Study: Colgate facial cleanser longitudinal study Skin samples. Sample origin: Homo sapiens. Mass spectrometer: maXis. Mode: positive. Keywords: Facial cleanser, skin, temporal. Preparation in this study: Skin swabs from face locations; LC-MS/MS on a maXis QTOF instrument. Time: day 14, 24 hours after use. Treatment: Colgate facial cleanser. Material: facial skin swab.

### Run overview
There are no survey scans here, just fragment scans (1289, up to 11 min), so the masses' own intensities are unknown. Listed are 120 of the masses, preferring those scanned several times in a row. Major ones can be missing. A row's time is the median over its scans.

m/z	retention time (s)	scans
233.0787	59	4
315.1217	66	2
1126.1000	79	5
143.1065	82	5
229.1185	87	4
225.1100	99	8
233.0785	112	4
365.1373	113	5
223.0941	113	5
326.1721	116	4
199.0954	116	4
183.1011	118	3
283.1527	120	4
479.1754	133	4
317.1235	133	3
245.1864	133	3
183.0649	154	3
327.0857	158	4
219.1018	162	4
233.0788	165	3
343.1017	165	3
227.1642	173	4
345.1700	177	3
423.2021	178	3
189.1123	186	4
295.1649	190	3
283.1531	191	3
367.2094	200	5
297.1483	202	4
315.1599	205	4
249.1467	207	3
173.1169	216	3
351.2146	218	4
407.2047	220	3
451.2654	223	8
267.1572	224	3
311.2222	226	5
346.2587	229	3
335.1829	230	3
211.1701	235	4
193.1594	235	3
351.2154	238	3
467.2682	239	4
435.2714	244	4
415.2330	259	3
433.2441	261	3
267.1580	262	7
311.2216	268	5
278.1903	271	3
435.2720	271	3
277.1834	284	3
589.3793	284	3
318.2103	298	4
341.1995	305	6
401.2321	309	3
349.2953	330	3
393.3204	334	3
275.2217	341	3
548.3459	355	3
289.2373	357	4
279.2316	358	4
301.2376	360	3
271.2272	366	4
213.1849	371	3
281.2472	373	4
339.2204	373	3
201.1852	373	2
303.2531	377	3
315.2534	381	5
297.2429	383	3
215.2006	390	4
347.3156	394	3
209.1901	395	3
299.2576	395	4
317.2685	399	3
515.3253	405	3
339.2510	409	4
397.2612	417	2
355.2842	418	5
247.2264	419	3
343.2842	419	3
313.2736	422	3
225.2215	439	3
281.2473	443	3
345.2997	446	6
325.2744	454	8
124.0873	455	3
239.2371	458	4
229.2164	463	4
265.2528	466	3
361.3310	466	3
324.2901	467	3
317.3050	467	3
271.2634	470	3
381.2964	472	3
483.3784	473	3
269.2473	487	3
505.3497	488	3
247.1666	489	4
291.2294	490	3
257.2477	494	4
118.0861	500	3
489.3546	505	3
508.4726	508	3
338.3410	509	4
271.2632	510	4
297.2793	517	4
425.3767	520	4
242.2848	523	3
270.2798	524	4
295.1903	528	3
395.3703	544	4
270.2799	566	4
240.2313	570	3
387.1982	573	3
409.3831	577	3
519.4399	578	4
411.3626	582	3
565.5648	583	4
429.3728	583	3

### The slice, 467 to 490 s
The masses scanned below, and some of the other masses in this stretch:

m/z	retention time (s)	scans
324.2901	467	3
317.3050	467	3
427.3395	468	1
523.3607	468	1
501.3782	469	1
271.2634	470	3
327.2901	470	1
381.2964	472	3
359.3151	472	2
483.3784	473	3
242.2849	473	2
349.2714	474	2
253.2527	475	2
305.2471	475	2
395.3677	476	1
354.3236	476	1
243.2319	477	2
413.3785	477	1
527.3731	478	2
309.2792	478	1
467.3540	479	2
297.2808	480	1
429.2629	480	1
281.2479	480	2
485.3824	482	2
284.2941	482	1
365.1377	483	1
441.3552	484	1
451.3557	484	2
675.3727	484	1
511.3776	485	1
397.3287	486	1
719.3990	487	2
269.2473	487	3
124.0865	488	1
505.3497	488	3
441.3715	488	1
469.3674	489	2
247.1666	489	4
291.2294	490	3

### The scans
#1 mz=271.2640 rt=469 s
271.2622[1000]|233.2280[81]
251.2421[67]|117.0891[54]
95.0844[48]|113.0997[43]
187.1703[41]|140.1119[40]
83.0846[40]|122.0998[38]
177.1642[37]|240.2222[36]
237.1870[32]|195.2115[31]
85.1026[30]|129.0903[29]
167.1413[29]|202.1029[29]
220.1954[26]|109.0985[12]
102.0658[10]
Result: The ion is C17H35O2+. This scan alone may not settle the call.

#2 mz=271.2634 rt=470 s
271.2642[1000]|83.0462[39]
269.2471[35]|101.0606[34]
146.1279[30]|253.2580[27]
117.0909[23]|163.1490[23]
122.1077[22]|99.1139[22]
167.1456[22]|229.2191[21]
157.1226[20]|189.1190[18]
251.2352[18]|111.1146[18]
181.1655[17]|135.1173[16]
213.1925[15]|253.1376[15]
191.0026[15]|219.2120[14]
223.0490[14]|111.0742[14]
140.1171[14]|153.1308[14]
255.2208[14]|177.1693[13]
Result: Best ion formula, uncertain: C17H35O2+.

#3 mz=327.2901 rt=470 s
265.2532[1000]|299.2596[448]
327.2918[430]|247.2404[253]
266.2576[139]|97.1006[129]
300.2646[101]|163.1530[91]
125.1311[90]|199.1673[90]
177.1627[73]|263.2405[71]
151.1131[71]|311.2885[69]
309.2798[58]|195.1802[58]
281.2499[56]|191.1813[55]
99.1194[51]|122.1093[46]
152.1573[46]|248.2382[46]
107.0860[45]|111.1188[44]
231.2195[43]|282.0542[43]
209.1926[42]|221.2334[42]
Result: Best ion formula, uncertain: C20H39O3+.
Peak assignments: 327.2918 = C20H39O3+ (precursor) | 309.2798 = C20H37O2+ loss of H2O | 299.2596 = C18H35O3+ loss of C2H4 | 265.2532 = C18H33O+ loss of C2H6O2 | 247.2404 = C18H31+ | 199.1673 = C12H23O2+ | 177.1627 = C13H21+ | 125.1311 = C9H17+ | 107.0860 = C8H11+ | 97.1006 = C7H13+

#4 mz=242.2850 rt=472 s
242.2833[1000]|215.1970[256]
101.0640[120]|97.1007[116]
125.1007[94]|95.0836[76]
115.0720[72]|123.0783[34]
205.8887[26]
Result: The ion is C16H36N+. This scan alone may not settle the call.

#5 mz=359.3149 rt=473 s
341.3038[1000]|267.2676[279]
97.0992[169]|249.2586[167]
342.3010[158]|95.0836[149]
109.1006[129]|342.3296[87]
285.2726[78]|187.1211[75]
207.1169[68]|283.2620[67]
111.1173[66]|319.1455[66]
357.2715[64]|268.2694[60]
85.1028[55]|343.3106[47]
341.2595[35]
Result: Likely formula C21H42O4 ([M+H]+, ion C21H43O4+). This scan alone may not settle the call.
Peak assignments: 341.3038 = C21H41O3+ loss of H2O | 283.2620 = C18H35O2+ loss of C3H8O2 | 267.2676 = C18H35O+ loss of C3H8O3 | 249.2586 = C18H33+ | 111.1173 = C8H15+ | 109.1006 = C8H13+

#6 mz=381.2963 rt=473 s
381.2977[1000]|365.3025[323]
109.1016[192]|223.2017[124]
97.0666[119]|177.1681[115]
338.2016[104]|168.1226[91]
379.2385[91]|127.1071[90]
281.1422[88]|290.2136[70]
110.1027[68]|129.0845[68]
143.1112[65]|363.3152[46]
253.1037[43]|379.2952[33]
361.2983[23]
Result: Comes out with scan 5, and the two masses fit one molecule, C21H42O4, as [M+H]+ there and [M+Na]+ here. So this ion is probably C21H42NaO4+.

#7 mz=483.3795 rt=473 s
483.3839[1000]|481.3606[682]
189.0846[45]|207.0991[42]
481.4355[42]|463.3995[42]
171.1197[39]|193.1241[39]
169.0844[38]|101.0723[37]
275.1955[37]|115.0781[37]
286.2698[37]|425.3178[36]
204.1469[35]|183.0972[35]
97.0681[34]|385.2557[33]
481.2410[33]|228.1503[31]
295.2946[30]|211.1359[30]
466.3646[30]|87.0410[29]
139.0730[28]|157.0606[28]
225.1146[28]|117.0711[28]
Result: Best ion formula, uncertain: C30H52NaO3+. This scan alone may not settle the call.

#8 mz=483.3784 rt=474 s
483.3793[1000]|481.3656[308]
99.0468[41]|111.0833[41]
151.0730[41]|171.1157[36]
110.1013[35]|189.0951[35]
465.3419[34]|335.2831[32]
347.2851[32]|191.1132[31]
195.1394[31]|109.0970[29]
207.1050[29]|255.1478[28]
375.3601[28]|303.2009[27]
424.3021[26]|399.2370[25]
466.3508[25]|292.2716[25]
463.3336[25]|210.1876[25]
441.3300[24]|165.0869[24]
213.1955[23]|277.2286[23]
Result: Best ion formula, uncertain: C30H52NaO3+. This scan alone may not settle the call.

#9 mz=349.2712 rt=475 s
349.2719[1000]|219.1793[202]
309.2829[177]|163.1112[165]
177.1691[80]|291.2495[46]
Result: Best ion formula, uncertain: C22H37O3+. This scan alone may not settle the call.

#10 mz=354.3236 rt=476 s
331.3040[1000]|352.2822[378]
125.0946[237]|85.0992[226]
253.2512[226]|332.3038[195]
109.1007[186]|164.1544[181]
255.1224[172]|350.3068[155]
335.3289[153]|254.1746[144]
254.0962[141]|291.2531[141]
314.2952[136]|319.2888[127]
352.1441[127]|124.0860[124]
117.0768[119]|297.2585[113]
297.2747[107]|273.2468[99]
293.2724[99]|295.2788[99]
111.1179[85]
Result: Small ions: 111.1179 C8H15+, 109.1007 C8H13+. Formula: undetermined. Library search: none.

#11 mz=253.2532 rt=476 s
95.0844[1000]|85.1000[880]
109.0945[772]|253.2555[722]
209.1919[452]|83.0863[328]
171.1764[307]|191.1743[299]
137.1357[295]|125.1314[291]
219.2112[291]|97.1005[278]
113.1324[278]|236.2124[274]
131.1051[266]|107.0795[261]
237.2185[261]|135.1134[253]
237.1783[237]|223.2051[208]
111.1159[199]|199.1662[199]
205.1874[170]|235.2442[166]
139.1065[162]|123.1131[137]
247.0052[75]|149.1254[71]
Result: Losses from the precursor: H2O to 235.2442. Small ions: 125.1314 C9H17+, 113.1324 C8H17+, 111.1159 C8H15+, 97.1005 C7H13+, 85.1000 C6H13+, 83.0863 C6H11+. Formula: undetermined. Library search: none.

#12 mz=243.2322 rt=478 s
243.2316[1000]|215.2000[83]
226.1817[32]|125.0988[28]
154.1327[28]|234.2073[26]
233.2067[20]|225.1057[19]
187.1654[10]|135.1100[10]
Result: Best ion formula, uncertain: C15H31O2+.

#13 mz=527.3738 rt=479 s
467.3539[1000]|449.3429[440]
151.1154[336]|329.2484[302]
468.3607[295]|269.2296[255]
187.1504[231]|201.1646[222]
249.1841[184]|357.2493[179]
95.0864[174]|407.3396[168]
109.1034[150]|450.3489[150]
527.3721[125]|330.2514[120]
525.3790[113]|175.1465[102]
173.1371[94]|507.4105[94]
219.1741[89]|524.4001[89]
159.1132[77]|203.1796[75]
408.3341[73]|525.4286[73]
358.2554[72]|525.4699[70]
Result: Best ion formula, uncertain: C33H51O5+.
Peak assignments: 527.3721 = C33H51O5+ (precursor) | 467.3539 = C31H47O3+ loss of C2H4O2 | 449.3429 = C31H45O2+ loss of C2H6O3 | 329.2484 = C22H33O2+ | 249.1841 = C16H25O2+ | 219.1741 = C15H23O+ | 203.1796 = C15H23+ | 201.1646 = C15H21+ | 175.1465 = C13H19+ | 95.0864 = C7H11+

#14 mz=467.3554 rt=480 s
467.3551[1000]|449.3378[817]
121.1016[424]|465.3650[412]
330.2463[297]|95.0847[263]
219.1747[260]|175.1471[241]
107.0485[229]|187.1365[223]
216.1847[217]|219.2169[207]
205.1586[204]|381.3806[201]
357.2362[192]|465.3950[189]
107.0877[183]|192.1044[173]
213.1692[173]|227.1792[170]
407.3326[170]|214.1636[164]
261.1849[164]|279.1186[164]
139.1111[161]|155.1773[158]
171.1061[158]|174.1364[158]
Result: Best ion formula, uncertain: C31H47O3+. This scan alone may not settle the call. Some main peaks are unassigned, so the spectrum may be mixed.

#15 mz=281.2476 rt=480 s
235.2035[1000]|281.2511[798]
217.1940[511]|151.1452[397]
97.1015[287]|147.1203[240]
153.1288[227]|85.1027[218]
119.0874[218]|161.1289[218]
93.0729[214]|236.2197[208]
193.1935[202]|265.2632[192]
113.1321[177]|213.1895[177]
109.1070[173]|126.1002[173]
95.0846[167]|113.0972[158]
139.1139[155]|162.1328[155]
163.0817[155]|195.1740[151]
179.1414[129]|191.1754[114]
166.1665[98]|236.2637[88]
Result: Small ions: 113.1321 C8H17+, 113.0972 C7H13O+, 97.1015 C7H13+. Formula: undetermined. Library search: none.

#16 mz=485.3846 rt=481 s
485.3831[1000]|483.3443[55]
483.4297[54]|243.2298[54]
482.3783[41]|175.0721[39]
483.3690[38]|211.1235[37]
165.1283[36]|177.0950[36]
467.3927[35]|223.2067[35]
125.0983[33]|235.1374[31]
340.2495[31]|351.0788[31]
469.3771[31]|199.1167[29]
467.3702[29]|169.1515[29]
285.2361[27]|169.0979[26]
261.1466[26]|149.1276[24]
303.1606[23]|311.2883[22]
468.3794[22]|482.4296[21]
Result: Best ion formula, uncertain: C26H54NaO6+. Another ion of the same compound would help confirm this.

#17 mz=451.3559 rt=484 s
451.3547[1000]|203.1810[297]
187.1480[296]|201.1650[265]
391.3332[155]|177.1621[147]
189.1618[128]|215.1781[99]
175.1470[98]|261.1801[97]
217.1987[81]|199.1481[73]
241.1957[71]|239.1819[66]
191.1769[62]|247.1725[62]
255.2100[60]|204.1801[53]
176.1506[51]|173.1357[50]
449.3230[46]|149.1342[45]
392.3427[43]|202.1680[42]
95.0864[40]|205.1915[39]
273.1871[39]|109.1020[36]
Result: The ion is C31H47O2+.
Possible structures for C31H48O3 [M+H-H2O]+ (probability): methyl betulonate, C=C(C)C1CCC2(C(=O)OC)CCC3(C)C(CCC4C5(C)CCC(=O)C(C)(C)C5CCC43C)C12 0.14 | COC(=O)C12CCC(C)(C)CC1C1=CCC3C4(C)CC=CC(C)(C)C4CCC3(C)C1(C)CC2O 0.03 | other 0.83
Peak assignments: 451.3547 = C31H47O2+ (precursor) | 391.3332 = C29H43+ loss of C2H4O2 | 255.2100 = C19H27+ | 241.1957 = C18H25+ | 215.1781 = C16H23+ | 201.1650 = C15H21+ | 199.1481 = C15H19+ | 187.1480 = C14H19+ | 177.1621 = C13H21+ | 175.1470 = C13H19+ | 109.1020 = C8H13+ | 95.0864 = C7H11+

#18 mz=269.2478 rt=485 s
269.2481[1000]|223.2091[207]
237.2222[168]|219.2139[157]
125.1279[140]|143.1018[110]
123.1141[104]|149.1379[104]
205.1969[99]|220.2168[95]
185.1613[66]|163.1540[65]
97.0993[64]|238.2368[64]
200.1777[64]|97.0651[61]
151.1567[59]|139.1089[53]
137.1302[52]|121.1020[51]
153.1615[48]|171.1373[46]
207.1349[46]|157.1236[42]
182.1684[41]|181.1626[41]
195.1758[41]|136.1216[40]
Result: Best ion formula, uncertain: C17H33O2+.

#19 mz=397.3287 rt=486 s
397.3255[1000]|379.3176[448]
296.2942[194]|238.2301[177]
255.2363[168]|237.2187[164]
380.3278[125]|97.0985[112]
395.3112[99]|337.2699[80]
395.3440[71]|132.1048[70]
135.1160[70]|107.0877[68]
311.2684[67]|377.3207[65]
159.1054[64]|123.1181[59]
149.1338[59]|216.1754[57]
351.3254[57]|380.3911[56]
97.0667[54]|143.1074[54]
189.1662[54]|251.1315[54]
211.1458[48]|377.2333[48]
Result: Losses from the precursor: H2O to 379.3176, HF to 377.3207, CH2O2 to 351.3254. Small ions: 143.1074 C8H15O2+. Formula: undetermined. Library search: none.

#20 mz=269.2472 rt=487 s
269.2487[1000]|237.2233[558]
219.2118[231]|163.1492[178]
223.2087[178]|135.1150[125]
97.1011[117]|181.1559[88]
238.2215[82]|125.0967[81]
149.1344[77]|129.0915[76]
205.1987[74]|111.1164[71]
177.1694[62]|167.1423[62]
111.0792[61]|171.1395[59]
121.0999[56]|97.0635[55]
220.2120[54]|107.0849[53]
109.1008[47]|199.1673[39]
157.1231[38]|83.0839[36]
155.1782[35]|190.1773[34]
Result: The ion is C17H33O2+. This scan alone may not settle the call.

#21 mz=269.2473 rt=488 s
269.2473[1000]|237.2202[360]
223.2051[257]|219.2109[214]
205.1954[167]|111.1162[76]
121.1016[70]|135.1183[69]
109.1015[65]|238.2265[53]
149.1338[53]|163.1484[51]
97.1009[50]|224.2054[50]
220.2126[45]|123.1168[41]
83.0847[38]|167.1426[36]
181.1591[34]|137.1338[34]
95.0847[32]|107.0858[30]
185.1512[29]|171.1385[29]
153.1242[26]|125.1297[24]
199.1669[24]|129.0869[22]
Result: A weak lead: FA 16:1 methyl ester, C17H32O2, [M+H]+.
Peak assignments: 269.2473 = C17H33O2+ (precursor) | 237.2202 = C16H29O+ loss of CH4O | 223.2051 = C15H27O+ loss of C2H6O | 219.2109 = C16H27+ | 205.1954 = C15H25+ | 181.1591 = C12H21O+ loss of C5H12O | 171.1385 = C10H19O2+ loss of C7H14 | 167.1426 = C11H19O+ | 123.1168 = C9H15+ | 121.1016 = C9H13+ | 111.1162 = C8H15+ | 109.1015 = C8H13+ | 107.0858 = C8H11+ | 97.1009 = C7H13+ | 95.0847 = C7H11+ | 83.0847 = C6H11+

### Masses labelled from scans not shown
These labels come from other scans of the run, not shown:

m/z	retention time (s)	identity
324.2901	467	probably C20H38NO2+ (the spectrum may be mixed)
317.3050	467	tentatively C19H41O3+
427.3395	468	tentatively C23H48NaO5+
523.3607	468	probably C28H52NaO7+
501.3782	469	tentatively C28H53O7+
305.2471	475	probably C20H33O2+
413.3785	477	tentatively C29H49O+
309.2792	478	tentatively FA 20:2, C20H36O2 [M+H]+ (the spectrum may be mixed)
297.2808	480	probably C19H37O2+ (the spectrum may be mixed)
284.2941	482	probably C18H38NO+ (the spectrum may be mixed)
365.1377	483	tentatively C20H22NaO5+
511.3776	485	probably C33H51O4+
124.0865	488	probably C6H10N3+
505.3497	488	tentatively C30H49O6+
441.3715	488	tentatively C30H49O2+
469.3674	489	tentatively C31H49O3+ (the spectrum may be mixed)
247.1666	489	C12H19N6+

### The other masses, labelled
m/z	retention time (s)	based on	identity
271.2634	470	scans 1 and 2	probably C17H35O2+
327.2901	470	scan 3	tentatively C20H39O3+
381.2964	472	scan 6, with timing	probably [M+Na]+ of the molecule that gives 359.3151 (C21H42O4)
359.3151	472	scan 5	probably C21H42O4 [M+H]+
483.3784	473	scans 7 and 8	tentatively C30H52NaO3+
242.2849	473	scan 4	probably C16H36N+
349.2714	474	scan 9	tentatively C22H37O3+
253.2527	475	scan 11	no label
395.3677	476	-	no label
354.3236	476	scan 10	no label
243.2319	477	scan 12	tentatively C15H31O2+
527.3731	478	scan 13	tentatively C33H51O5+
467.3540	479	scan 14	tentatively C31H47O3+ (the spectrum may be mixed)
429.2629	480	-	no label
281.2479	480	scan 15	no label
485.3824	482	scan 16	tentatively C26H54NaO6+
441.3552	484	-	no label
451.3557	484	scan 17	C31H47O2+
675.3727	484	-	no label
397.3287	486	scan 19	no label
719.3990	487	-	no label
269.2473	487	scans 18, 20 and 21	tentatively FA 16:1 methyl ester, C17H32O2 [M+H]+
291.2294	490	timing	probably [M+Na]+ of the molecule that gives 269.2473 (tentatively FA 16:1 methyl ester)

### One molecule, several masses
- At 472 s, 2 masses probably come from one molecule, C21H42O4: 359.3151 [M+H]+ and 381.2964 [M+Na]+.
- At 487 s, 2 masses probably come from one molecule, tentatively FA 16:1 methyl ester (C17H32O2): 269.2473 [M+H]+ and 291.2294 [M+Na]+.